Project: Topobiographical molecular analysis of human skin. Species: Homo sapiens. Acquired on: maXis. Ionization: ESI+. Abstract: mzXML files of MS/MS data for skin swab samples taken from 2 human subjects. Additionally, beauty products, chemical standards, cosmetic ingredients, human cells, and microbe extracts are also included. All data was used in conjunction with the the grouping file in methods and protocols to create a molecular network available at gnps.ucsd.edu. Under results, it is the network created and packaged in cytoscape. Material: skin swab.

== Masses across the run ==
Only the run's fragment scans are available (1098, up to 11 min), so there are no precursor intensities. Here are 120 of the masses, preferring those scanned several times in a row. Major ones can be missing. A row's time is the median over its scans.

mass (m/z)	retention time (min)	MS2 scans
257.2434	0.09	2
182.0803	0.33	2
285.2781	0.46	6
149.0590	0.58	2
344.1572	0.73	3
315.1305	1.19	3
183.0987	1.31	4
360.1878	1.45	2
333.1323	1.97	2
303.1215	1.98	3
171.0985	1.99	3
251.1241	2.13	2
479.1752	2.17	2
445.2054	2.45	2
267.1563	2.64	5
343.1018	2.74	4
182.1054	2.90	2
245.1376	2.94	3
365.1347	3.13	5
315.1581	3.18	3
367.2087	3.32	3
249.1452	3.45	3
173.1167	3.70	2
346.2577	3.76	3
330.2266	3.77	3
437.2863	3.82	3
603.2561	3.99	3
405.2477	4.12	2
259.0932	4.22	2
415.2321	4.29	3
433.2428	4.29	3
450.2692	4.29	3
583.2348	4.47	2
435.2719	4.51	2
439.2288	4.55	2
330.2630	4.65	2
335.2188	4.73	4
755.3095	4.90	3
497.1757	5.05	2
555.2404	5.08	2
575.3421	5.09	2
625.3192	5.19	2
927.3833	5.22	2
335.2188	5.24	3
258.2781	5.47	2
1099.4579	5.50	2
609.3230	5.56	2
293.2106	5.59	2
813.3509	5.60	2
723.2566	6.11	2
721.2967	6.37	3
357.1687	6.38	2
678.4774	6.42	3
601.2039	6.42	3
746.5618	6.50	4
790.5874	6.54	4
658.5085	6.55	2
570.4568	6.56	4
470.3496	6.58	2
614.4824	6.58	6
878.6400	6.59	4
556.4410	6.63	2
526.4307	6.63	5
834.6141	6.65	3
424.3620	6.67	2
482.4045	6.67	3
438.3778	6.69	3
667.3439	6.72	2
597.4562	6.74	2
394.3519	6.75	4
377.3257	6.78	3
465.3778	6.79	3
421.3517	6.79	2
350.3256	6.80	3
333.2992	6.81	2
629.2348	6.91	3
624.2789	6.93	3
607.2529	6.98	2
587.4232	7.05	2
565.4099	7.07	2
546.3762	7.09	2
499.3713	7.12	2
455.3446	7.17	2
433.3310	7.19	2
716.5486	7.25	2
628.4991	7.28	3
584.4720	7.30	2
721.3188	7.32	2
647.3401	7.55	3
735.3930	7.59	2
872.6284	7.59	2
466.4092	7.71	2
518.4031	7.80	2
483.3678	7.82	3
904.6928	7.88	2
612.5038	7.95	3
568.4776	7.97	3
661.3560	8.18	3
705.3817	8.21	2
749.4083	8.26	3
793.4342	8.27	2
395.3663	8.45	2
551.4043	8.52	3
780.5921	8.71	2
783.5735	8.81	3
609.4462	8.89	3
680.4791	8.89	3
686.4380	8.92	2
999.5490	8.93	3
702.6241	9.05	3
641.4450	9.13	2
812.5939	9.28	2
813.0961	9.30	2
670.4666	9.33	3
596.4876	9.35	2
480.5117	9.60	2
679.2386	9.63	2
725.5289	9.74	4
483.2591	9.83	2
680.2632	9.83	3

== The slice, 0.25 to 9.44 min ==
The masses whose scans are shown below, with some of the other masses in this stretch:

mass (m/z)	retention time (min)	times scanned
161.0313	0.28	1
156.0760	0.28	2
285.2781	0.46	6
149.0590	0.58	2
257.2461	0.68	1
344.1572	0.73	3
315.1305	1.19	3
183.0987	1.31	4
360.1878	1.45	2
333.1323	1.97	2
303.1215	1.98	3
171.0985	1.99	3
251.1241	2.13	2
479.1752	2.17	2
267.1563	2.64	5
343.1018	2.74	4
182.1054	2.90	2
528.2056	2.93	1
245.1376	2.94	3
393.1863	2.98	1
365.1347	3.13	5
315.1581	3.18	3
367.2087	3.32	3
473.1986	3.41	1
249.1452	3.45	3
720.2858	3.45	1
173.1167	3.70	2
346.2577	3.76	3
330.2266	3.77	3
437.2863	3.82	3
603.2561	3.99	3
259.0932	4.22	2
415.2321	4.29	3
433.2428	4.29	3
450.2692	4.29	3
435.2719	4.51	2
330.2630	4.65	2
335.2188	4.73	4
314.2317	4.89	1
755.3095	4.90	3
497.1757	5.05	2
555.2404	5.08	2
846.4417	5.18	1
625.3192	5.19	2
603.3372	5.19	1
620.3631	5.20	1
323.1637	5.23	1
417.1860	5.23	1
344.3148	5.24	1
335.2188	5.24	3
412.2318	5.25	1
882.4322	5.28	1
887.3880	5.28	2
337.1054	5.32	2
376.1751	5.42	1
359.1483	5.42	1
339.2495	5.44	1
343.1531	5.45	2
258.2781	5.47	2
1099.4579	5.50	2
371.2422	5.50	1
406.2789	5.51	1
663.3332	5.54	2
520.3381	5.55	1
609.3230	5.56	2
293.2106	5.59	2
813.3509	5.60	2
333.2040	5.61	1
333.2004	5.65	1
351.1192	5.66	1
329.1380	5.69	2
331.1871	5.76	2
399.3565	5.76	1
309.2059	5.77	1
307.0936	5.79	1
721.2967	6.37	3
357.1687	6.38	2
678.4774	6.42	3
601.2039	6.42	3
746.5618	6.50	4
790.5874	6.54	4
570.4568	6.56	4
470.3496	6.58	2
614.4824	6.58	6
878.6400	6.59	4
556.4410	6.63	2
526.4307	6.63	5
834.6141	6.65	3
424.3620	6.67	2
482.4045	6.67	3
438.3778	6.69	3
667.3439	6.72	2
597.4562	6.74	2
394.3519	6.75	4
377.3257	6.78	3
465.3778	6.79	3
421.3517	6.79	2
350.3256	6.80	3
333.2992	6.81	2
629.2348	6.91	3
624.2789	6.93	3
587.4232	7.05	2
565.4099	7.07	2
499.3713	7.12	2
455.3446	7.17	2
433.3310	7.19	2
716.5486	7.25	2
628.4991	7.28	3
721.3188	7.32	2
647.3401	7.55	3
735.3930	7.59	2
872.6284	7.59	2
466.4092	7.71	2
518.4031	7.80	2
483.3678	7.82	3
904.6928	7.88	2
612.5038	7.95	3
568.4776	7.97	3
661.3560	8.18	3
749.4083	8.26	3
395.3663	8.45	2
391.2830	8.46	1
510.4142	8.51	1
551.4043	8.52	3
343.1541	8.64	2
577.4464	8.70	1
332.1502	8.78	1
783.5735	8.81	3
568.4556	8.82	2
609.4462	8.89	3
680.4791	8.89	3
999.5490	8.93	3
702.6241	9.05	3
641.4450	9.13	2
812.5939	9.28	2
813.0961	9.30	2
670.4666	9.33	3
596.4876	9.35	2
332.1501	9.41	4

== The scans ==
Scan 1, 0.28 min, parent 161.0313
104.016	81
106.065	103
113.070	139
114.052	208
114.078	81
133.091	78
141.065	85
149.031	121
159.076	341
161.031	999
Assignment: Best ion formula, uncertain: C6H6N2NaO2+. Another ion of the same compound would help confirm this.

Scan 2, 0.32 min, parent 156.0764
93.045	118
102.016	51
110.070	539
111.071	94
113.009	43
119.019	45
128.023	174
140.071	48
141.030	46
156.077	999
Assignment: Ion C6H10N3O2+, likely [M+H]+ of C6H9N3O2; structure open. Confidence 0.87.
Ranked candidates for C6H9N3O2 [M+H]+: histidine, NC(Cc1c[nH]cn1)C(=O)O: 30%; not listed: 70%
Annotated peaks: 156.077 precursor; 110.070 C5H8N3+ (CH2O2 lost); 93.045 C5H5N2+ (CH5NO2 lost)

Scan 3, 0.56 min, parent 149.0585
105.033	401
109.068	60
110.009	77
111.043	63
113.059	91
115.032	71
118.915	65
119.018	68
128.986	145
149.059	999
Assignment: Best ion formula, uncertain: C9H9O2+. May be an in-source fragment.

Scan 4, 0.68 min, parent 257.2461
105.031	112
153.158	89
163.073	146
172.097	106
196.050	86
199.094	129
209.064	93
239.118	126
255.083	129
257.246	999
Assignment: Best ion formula, uncertain: C16H33O2+. A better scan would help confirm this.

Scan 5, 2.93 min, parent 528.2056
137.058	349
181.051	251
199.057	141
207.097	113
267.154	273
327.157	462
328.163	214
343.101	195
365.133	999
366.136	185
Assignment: Best ion formula, uncertain: C24H34NO12+. Another ion of the same compound would help confirm this. Confidence 0.68.
Annotated peaks: 365.133 C22H21O5+; 343.101 C15H19O9+; 327.157 C20H23O4+; 199.057 C9H11O5+; 137.058 C8H9O2+

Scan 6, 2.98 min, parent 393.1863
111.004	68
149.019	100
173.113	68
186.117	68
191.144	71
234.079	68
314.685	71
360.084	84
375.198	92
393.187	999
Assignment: Best ion formula, uncertain: C19H30NaO7+. Another ion of the same compound would help confirm this.

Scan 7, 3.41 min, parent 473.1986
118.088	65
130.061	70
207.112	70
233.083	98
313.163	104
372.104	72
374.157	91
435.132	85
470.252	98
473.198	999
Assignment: Best ion formula, uncertain: C20H34NaO11+. Another ion of the same compound would help confirm this.

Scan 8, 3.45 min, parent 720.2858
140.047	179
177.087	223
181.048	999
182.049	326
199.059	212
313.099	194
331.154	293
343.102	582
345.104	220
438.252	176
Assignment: Best ion formula, uncertain: C35H46NO15+. Confidence 0.63.
Annotated peaks: 343.102 C15H19O9+; 331.154 C19H23O5+; 313.099 C25H13+; 199.059 C9H11O5+; 181.048 C9H9O4+

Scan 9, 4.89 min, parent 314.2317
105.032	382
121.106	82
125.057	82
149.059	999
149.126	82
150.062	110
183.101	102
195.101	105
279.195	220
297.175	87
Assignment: Best ion formula, uncertain: C17H32NO4+. Confidence 0.59.
Annotated peaks: 279.195 C17H27O3+ (H2O + NH3 lost); 183.101 C10H15O3+; 149.059 C9H9O2+; 125.057 C7H9O2+; 105.032 C7H5O+

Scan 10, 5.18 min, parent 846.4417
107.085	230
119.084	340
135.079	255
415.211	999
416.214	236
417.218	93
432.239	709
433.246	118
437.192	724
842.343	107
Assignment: Best ion formula, uncertain: C48H64NO12+. Another ion of the same compound would help confirm this. Confidence 0.74.
Annotated peaks: 433.246 C32H33O+; 135.079 C9H11O+; 119.084 C9H11+; 107.085 C8H11+

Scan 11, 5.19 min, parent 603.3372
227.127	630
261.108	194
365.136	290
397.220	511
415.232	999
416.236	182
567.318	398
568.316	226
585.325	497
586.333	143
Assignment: Best ion formula, uncertain: C30H51O12+.
Annotated peaks: 585.325 C30H49O11+ (H2O lost); 567.318 C30H47O10+ (2 H2O lost); 415.232 C21H35O8+; 397.220 C21H33O7+; 261.108 C15H17O4+; 227.127 C12H19O4+

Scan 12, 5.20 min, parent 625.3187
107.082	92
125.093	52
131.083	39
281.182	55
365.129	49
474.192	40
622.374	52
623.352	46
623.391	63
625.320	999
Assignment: Best ion formula, uncertain: C30H50NaO12+.
Annotated peaks: 625.320 precursor; 125.093 C6H14NaO+

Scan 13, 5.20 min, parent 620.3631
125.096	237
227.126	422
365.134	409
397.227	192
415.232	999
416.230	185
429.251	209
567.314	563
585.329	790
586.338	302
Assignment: Best ion formula, uncertain: C30H54NO12+.
Annotated peaks: 585.329 C30H49O11+ (H2O + NH3 lost); 567.314 C30H47O10+ (2 H2O + NH3 lost); 429.251 C22H37O8+; 416.230 C20H34NO8+; 415.232 C21H35O8+; 227.126 C12H19O4+; 125.096 C8H13O+

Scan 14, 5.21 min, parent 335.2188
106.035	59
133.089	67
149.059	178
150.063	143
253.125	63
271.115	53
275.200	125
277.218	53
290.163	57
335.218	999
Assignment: Likely CCCCCCCCCCC(OC(C)=O)C1CCCC(=O)O1 or a close isomer (C18H32O4, [M+Na]+).

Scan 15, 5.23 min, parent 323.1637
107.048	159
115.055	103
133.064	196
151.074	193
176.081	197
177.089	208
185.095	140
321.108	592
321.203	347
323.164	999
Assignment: Best ion formula, uncertain: C21H23O3+. A better scan would help confirm this. Confidence 0.89.
Annotated peaks: 323.164 precursor; 185.095 C13H13O+; 177.089 C11H13O2+; 151.074 C9H11O2+; 133.064 C9H9O+; 115.055 C9H7+; 107.048 C7H7O+

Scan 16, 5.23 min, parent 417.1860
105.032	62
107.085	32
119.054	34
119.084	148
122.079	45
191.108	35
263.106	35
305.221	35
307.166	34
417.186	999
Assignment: Best ion formula, uncertain: C23H29O7+. A better scan would help confirm this.

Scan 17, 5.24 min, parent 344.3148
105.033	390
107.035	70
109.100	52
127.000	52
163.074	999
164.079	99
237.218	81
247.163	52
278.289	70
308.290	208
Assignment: Best ion formula, uncertain: C20H42NO3+.

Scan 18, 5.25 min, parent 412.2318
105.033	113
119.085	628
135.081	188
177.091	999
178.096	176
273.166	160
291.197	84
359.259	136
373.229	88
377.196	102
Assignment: Best ion formula, uncertain: C21H34NO7+. A better scan would help confirm this. Confidence 0.76.
Annotated peaks: 377.196 C21H29O6+ (H2O + NH3 lost); 273.166 C14H25O5+; 177.091 C11H13O2+; 135.081 C9H11O+; 119.085 C9H11+; 105.033 C7H5O+

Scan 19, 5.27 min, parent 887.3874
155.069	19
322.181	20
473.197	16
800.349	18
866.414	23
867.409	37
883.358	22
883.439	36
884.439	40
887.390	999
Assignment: The ion is C40H64NaO20+. Another ion of the same compound would help confirm this.

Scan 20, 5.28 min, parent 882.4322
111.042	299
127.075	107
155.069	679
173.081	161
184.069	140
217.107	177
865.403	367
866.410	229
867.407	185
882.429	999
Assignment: Best ion formula, uncertain: C40H68NO20+. A better scan would help confirm this. Confidence 0.88.
Annotated peaks: 882.429 precursor; 865.403 C40H65O20+ (NH3 lost); 217.107 C10H17O5+; 173.081 C8H13O4+; 155.069 C8H11O3+; 127.075 C7H11O2+; 111.042 C6H7O2+

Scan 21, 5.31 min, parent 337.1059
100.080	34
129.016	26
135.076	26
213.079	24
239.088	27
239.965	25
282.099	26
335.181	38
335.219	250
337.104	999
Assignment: Best ion formula, uncertain: C18H18NaO5+. Another ion of the same compound would help confirm this.

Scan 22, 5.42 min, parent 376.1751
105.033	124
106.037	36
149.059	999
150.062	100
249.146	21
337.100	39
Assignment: [M+NH4]+ of C20H22O6, probably Triethylene glycol dibenzoate, O=C(OCCOCCOCCOC(=O)c1ccccc1)c1ccccc1. A better scan would help confirm this. Confidence 0.77.
Ranked candidates for C20H22O6 [M+NH4]+: Triethylene glycol dibenzoate, O=C(OCCOCCOCCOC(=O)c1ccccc1)c1ccccc1: 77%; not listed: 23%
Annotated peaks: 149.059 C9H9O2+; 105.033 C7H5O+ benzoyl

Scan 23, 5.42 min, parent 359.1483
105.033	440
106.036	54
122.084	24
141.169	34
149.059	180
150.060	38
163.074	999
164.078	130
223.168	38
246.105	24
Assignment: Appears at about the same time as scan 22, and the two masses fit one molecule, C20H22O6, as [M+NH4]+ there and [M+H]+ here. So this ion is probably C20H23O6+.
Ranked candidates for C20H22O6 [M+H]+: Triethylene glycol dibenzoate, O=C(OCCOCCOCCOC(=O)c1ccccc1)c1ccccc1: 12%; not listed: 88%
Annotated peaks: 163.074 C10H11O2+; 149.059 C9H9O2+; 105.033 C7H5O+

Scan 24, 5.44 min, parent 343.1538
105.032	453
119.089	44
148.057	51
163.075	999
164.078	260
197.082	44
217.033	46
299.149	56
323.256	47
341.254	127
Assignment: Likely Di(propylene glycol) dibenzoate, CC(COCC(C)OC(=O)c1ccccc1)OC(=O)c1ccccc1 or a close isomer (C20H22O5, [M+H]+). Confidence 0.75.
Ranked candidates for C20H22O5 [M+H]+: Di(propylene glycol) dibenzoate, CC(COCC(C)OC(=O)c1ccccc1)OC(=O)c1ccccc1: 43%; 2-(2-benzoyloxypropoxy)propyl benzoate, CC(COC(=O)c1ccccc1)OCC(C)OC(=O)c1ccccc1: 8%; 3-(3-benzoyloxypropoxy)propyl benzoate, O=C(OCCCOCCCOC(=O)c1ccccc1)c1ccccc1: 6%; not listed: 43%
Annotated peaks: 197.082 C10H13O4+; 163.075 C10H11O2+; 105.032 C7H5O+

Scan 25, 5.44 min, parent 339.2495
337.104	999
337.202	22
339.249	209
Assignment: Best ion formula, uncertain: C18H36NaO4+. A better scan would help confirm this. Much of the strong signal is not assigned to this ion.

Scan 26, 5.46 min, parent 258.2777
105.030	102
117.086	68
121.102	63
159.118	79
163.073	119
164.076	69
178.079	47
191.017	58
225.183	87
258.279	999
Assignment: Best ion formula, uncertain: C16H36NO+. A better scan would help confirm this.

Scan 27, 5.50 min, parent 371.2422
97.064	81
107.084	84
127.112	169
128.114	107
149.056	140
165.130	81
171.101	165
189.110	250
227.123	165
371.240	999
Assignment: Best ion formula, uncertain: C20H35O6+. A better scan would help confirm this.

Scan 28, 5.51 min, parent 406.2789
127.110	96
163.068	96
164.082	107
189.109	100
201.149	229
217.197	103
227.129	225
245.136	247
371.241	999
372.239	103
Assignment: Best ion formula, uncertain: C20H40NO7+.
Annotated peaks: 372.239 C19H34NO6+; 371.241 C20H35O6+ (H2O + NH3 lost); 245.136 C12H21O5+; 201.149 C11H21O3+; 189.109 C9H17O4+; 127.110 C8H15O+

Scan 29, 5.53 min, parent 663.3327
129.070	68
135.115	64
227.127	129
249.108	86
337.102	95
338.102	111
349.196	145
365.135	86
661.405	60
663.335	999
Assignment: Ion C33H52NaO12+, likely [M+Na]+ of C33H52O12; structure open. Another ion of the same compound would help confirm this. Confidence 0.83.
Annotated peaks: 663.335 precursor; 365.135 C13H26NaO10+; 227.127 C12H19O4+; 129.070 C10H9+

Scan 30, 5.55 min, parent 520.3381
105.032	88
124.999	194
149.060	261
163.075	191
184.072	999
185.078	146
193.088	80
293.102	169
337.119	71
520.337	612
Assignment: Tentatively the lipid LPC 18:2 (C26H50NO7P, [M+H]+). Confidence 0.58.
Annotated peaks: 520.337 precursor; 184.072 C5H15NO4P+; 163.075 C10H11O2+; 149.060 C9H9O2+; 124.999 C2H6O4P+; 105.032 C7H5O+

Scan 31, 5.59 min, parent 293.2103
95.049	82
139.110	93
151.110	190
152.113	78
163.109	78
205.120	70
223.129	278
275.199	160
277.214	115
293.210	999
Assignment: Best ion formula, uncertain: C18H29O3+. A better scan would help confirm this.

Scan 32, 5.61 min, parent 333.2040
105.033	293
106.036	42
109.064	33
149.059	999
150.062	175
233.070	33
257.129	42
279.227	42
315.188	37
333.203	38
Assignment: Best ion formula, uncertain: C20H29O4+. A better scan would help confirm this. Confidence 0.77.
Annotated peaks: 333.203 precursor; 149.059 C9H9O2+; 105.033 C7H5O+

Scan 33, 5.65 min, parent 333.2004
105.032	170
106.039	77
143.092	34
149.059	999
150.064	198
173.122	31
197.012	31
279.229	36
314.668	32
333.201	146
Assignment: Best ion formula, uncertain: C18H30NaO4+. Another ion of the same compound would help confirm this. Confidence 0.71.
Annotated peaks: 333.201 precursor; 149.059 C9H9O2+

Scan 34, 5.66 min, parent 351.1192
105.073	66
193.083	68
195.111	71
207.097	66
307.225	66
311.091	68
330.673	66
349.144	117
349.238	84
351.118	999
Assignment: The ion is C19H20NaO5+. Another ion of the same compound would help confirm this.

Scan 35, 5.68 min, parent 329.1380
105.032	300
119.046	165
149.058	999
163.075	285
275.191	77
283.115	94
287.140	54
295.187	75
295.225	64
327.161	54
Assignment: Ion C19H21O5+, likely [M+H]+ of C19H20O5; structure open. Confidence 0.88.
Annotated peaks: 163.075 C10H11O2+; 149.058 C9H9O2+; 105.032 C7H5O+

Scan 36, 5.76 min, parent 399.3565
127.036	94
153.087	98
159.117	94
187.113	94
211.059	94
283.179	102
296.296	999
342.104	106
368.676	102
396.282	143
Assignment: Best ion formula, uncertain: C23H47N2O3+. Confidence 0.63.
Ranked candidates for C23H46N2O3 [M+H]+: pendecamaine, CCCCCCCCCCCCCCCC(=O)NCCC[N+](C)(C)CC(=O)[O-]: 47%; not listed: 53%
Annotated peaks: 296.296 C19H38NO+; 159.117 C12H15+

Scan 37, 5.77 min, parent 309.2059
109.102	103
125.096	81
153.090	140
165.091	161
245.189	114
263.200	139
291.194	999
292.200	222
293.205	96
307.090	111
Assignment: Tentatively the lipid FA 18:4;O2 (C18H28O4, [M+H]+). Confidence 0.56.
Annotated peaks: 291.194 C18H27O3+ (H2O lost); 263.200 C17H27O2+ (CH2O2 lost); 245.189 C17H25O+ (CH2O2 + H2O lost); 165.091 C10H13O2+; 153.090 C9H13O2+; 125.096 C8H13O+; 109.102 C8H13+

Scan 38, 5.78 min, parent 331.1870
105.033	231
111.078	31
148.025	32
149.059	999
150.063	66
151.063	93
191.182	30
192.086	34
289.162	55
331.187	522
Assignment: Elutes with scan 37, and the two masses fit one molecule, C18H28O4, as [M+H]+ there and [M+Na]+ here. That would make the ion C18H28NaO4+.
Ranked candidates for C18H28O4 [M+Na]+: 2-(2-heptoxyethoxy)ethyl benzoate, CCCCCCCOCCOCCOC(=O)c1ccccc1: 24%; not listed: 76%
Annotated peaks: 331.187 precursor; 149.059 C9H9O2+; 105.033 C7H5O+

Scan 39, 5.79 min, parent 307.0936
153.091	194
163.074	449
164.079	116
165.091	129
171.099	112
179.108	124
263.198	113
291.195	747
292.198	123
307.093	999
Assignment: Best ion formula, uncertain: C17H16NaO4+.

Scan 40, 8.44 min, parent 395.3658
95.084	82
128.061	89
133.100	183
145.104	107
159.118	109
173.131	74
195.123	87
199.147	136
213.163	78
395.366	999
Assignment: Best ion formula, uncertain: C29H47+. Confidence 0.57.
Ranked candidates: CCC(CCC(C)C1CCC2C3C=CC4=CC=CCC4(C)C3CCC12C)C(C)C as [M+H]+: 14%; Ikshusterol, CCC(CCC(C)C1CCC2C3C(O)C=C4CC(O)CCC4(C)C3CCC12C)C(C)C as [M+H-2H2O]+: 4%; CC1CCC2(C)C(=CCC3C2CCC2(C)C(C(C)C=CC4CCCC4)CCC32)C1 as [M+H]+: 4%; not listed: 78%
Annotated peaks: 395.366 precursor; 213.163 C16H21+; 199.147 C15H19+; 173.131 C13H17+; 133.100 C10H13+; 95.084 C7H11+

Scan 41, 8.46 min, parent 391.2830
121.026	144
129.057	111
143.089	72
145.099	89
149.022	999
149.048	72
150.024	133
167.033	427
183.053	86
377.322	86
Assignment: Ion C24H39O4+, likely [M+H]+ of C24H38O4; structure open. Confidence 0.90. Class: Benzene and substituted derivatives.
Annotated peaks: 167.033 C8H7O4+; 149.022 C8H5O3+; 145.099 C11H13+; 121.026 C7H5O2+

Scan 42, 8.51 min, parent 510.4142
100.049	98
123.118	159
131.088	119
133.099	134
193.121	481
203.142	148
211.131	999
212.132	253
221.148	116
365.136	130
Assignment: Best ion formula, uncertain: C30H56NO5+. Confidence 0.61.
Annotated peaks: 211.131 C12H19O3+; 203.142 C14H19O+; 193.121 C12H17O2+; 133.099 C10H13+

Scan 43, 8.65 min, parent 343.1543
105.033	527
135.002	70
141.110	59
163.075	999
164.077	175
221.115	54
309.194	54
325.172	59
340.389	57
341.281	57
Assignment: Tentatively Di(propylene glycol) dibenzoate, CC(COCC(C)OC(=O)c1ccccc1)OC(=O)c1ccccc1 or a related isomer (C20H22O5, [M+H]+). A better scan would help confirm this. Confidence 0.69.
Ranked candidates for C20H22O5 [M+H]+: Di(propylene glycol) dibenzoate, CC(COCC(C)OC(=O)c1ccccc1)OC(=O)c1ccccc1: 46%; 3-(3-benzoyloxypropoxy)propyl benzoate, O=C(OCCCOCCCOC(=O)c1ccccc1)c1ccccc1: 10%; 2-(2-benzoyloxypropoxy)propyl benzoate, CC(COC(=O)c1ccccc1)OCC(C)OC(=O)c1ccccc1: 8%; not listed: 36%
Annotated peaks: 221.115 C13H17O3+; 163.075 C10H11O2+; 105.033 C7H5O+

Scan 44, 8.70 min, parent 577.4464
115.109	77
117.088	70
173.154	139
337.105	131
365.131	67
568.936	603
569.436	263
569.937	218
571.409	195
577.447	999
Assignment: Best ion formula, uncertain: C35H61O6+. Another ion of the same compound would help confirm this. Much of the strong signal is not assigned to this ion.

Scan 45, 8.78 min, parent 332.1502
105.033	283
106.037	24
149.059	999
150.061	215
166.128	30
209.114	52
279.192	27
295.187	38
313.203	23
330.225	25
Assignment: Tentatively Diethylene glycol dibenzoate, O=C(OCCOCCOC(=O)c1ccccc1)c1ccccc1 (C18H18O5, [M+NH4]+). A better scan would help confirm this. Confidence 0.70.
Ranked candidates for C18H18O5 [M+NH4]+: Diethylene glycol dibenzoate, O=C(OCCOCCOC(=O)c1ccccc1)c1ccccc1: 70%; not listed: 30%
Annotated peaks: 209.114 C12H17O3+; 149.059 C9H9O2+; 105.033 C7H5O+

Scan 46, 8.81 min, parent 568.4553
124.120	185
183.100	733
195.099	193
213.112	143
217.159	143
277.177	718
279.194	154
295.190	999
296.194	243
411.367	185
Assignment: Ion C33H62NO6+, likely [M+NH4]+ of C33H58O6; structure open. A better scan would help confirm this. Confidence 0.82.
Annotated peaks: 295.190 C17H27O4+; 279.194 C17H27O3+; 277.177 C17H25O3+; 217.159 C15H21O+; 213.112 C11H17O4+; 195.099 C11H15O3+; 183.100 C10H15O3+

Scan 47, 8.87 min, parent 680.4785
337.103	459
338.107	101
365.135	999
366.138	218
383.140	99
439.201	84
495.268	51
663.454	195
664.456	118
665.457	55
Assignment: Best ion formula, uncertain: C42H67NO4P+. A better scan would help confirm this.

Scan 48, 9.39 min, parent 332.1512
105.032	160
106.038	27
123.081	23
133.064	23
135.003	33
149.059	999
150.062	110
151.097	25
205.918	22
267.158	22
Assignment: Likely Diethylene glycol dibenzoate, O=C(OCCOCCOC(=O)c1ccccc1)c1ccccc1 or a close isomer (C18H18O5, [M+NH4]+). Confidence 0.87.
Ranked candidates for C18H18O5 [M+NH4]+: Diethylene glycol dibenzoate, O=C(OCCOCCOC(=O)c1ccccc1)c1ccccc1: 48%; not listed: 52%
Annotated peaks: 149.059 C9H9O2+; 105.032 C7H5O+

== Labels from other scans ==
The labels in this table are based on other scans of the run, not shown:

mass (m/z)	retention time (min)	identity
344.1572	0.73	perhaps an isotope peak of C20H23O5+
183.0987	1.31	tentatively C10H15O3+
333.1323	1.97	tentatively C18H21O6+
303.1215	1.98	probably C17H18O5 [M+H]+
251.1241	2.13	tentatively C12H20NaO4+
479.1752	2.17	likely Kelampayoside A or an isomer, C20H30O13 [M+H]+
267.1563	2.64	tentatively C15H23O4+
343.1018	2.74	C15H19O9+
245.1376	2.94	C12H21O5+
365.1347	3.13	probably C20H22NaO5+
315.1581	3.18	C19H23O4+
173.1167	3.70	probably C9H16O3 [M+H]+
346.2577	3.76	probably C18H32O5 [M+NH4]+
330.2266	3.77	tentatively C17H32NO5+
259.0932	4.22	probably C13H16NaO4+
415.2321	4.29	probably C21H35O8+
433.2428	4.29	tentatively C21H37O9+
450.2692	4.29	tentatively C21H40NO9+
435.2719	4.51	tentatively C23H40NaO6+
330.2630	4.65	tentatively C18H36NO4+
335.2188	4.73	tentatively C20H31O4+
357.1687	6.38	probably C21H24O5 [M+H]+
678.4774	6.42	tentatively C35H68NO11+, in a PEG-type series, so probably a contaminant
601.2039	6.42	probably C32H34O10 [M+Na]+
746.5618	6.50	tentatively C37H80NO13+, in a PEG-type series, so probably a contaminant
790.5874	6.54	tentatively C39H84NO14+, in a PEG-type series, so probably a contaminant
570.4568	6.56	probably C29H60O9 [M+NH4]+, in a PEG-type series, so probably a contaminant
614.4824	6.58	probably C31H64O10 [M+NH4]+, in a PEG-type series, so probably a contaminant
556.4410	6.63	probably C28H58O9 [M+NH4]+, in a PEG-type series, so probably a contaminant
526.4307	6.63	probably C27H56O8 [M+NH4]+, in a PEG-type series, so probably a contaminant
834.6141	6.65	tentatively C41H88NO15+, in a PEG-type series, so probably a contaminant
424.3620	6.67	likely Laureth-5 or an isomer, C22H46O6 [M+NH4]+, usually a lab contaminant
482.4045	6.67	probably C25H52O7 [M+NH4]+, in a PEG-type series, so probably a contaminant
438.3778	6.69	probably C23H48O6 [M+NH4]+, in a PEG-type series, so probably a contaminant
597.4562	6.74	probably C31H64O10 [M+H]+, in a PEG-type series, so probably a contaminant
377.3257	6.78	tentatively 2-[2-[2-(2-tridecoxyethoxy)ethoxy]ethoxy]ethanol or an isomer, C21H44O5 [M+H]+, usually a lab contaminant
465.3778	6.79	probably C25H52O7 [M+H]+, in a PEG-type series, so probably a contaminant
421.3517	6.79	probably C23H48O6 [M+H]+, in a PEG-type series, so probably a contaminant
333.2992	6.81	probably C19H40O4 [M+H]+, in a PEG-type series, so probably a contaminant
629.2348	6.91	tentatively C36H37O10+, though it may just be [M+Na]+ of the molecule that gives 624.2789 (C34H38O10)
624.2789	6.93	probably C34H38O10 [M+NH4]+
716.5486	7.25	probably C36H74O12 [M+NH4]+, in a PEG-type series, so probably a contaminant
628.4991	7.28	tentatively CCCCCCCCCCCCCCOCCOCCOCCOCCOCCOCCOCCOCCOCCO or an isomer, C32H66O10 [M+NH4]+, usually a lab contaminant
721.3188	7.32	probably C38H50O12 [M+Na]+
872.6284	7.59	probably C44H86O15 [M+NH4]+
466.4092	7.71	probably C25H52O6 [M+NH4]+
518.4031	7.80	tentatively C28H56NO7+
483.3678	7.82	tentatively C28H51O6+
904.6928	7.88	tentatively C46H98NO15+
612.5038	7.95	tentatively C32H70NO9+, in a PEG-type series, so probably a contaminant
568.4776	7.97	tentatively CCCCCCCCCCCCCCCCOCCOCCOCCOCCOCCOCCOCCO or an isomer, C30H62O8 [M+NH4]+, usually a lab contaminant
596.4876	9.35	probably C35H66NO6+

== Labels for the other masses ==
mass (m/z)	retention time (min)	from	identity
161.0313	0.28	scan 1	tentatively C6H6N2NaO2+
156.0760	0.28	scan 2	probably C6H9N3O2 [M+H]+
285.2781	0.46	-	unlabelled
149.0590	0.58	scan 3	tentatively C9H9O2+
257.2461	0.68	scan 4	tentatively C16H33O2+
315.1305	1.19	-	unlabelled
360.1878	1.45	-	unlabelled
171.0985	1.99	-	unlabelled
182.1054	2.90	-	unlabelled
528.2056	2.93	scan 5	tentatively C24H34NO12+
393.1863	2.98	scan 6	tentatively C19H30NaO7+
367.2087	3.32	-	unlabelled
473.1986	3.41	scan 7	tentatively C20H34NaO11+
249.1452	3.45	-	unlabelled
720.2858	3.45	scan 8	tentatively C35H46NO15+
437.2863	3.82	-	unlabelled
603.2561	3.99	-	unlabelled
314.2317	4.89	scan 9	tentatively C17H32NO4+
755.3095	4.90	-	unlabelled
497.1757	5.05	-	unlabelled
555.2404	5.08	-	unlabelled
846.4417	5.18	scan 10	tentatively C48H64NO12+
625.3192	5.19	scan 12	tentatively C30H50NaO12+
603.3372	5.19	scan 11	tentatively C30H51O12+
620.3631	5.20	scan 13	tentatively C30H54NO12+
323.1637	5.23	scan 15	tentatively C21H23O3+
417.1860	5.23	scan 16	tentatively C23H29O7+
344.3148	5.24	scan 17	tentatively C20H42NO3+
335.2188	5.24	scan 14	likely CCCCCCCCCCC(OC(C)=O)C1CCCC(=O)O1 or an isomer, C18H32O4 [M+Na]+
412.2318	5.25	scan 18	tentatively C21H34NO7+
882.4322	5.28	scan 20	tentatively C40H68NO20+
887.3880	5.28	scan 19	probably C40H64NaO20+
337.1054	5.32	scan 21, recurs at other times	tentatively C18H18NaO5+ (perhaps background, or a peak's tail)
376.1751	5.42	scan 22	likely Triethylene glycol dibenzoate, C20H22O6 [M+NH4]+, usually a lab contaminant
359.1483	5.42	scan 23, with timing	probably [M+H]+ of the molecule that gives 376.1751 (likely Triethylene glycol dibenzoate), usually a lab contaminant
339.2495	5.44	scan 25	tentatively C18H36NaO4+ (the spectrum may be mixed)
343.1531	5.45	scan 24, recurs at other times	likely Di(propylene glycol) dibenzoate or an isomer, C20H22O5 [M+H]+, usually a lab contaminant (perhaps background, or a peak's tail)
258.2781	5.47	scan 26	tentatively C16H36NO+
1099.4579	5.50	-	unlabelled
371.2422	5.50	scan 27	tentatively C20H35O6+
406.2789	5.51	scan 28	tentatively C20H40NO7+
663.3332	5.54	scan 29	probably C33H52O12 [M+Na]+
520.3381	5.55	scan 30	tentatively LPC 18:2, C26H50NO7P [M+H]+
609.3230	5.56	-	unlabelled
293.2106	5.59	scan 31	tentatively C18H29O3+
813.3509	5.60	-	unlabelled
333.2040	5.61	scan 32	tentatively C20H29O4+
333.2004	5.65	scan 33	tentatively C18H30NaO4+
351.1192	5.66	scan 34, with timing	probably [M+Na]+ of the molecule that gives 329.1380 (C19H20O5)
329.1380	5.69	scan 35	probably C19H20O5 [M+H]+
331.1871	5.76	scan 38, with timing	probably [M+Na]+ of the molecule that gives 309.2059 (tentatively FA 18:4;O2)
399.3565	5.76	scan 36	tentatively C23H47N2O3+
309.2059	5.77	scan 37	tentatively FA 18:4;O2, C18H28O4 [M+H]+
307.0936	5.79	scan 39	tentatively C17H16NaO4+
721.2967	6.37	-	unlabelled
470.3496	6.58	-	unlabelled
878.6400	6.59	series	probably an ethoxylated polymer, one of a series with steps of C2H4O
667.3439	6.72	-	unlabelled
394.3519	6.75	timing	probably [M+NH4]+ of the molecule that gives 377.3257 (C21H44O5), usually a lab contaminant
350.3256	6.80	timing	probably [M+NH4]+ of the molecule that gives 333.2992 (C19H40O4), in a PEG-type series, so probably a contaminant
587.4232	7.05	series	probably an ethoxylated polymer, one of a series with steps of C2H4O
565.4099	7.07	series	probably an ethoxylated polymer, one of a series with steps of C2H4O
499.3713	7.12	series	probably an ethoxylated polymer, one of a series with steps of C2H4O
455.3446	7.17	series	probably an ethoxylated polymer, one of a series with steps of C2H4O
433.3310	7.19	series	probably an ethoxylated polymer, one of a series with steps of C2H4O
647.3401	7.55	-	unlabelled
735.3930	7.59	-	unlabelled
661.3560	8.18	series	probably an ethoxylated polymer, one of a series with steps of C2H4O
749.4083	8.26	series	probably an ethoxylated polymer, one of a series with steps of C2H4O
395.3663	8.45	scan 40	tentatively C29H47+
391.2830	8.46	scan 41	probably C24H38O4 [M+H]+
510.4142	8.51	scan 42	tentatively C30H56NO5+
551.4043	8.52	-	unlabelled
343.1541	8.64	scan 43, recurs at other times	tentatively Di(propylene glycol) dibenzoate or an isomer, C20H22O5 [M+H]+, usually a lab contaminant (perhaps background, or a peak's tail)
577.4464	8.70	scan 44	tentatively C35H61O6+ (the spectrum may be mixed)
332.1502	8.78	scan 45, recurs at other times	tentatively Diethylene glycol dibenzoate, C18H18O5 [M+NH4]+, usually a lab contaminant (perhaps background, or a peak's tail)
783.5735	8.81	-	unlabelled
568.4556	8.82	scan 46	probably C33H58O6 [M+NH4]+
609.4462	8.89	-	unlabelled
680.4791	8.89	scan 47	tentatively C42H67NO4P+
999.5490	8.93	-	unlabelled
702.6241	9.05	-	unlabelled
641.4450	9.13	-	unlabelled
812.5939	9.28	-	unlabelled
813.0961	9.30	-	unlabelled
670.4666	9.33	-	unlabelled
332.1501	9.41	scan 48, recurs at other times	likely Diethylene glycol dibenzoate or an isomer, C18H18O5 [M+NH4]+, usually a lab contaminant (perhaps background, or a peak's tail)

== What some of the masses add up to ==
- At 5.42 min, 2 masses probably come from one molecule, likely Triethylene glycol dibenzoate (C20H22O6), usually a lab contaminant: 376.1751 [M+NH4]+ and 359.1483 [M+H]+.
- At 5.69 min, 2 masses probably come from one molecule, C19H20O5: 329.1380 [M+H]+ and 351.1192 [M+Na]+.
- At 5.77 min, 2 masses probably come from one molecule, tentatively FA 18:4;O2 (C18H28O4): 309.2059 [M+H]+ and 331.1871 [M+Na]+.
- At 6.78 min, 2 masses probably come from one molecule, tentatively 2-[2-[2-(2-tridecoxyethoxy)ethoxy]ethoxy]ethanol or an isomer (C21H44O5), usually a lab contaminant: 377.3257 [M+H]+ and 394.3519 [M+NH4]+.
- At 6.81 min, 2 masses probably come from one molecule, C19H40O4, in a PEG-type series, so probably a contaminant: 333.2992 [M+H]+ and 350.3256 [M+NH4]+.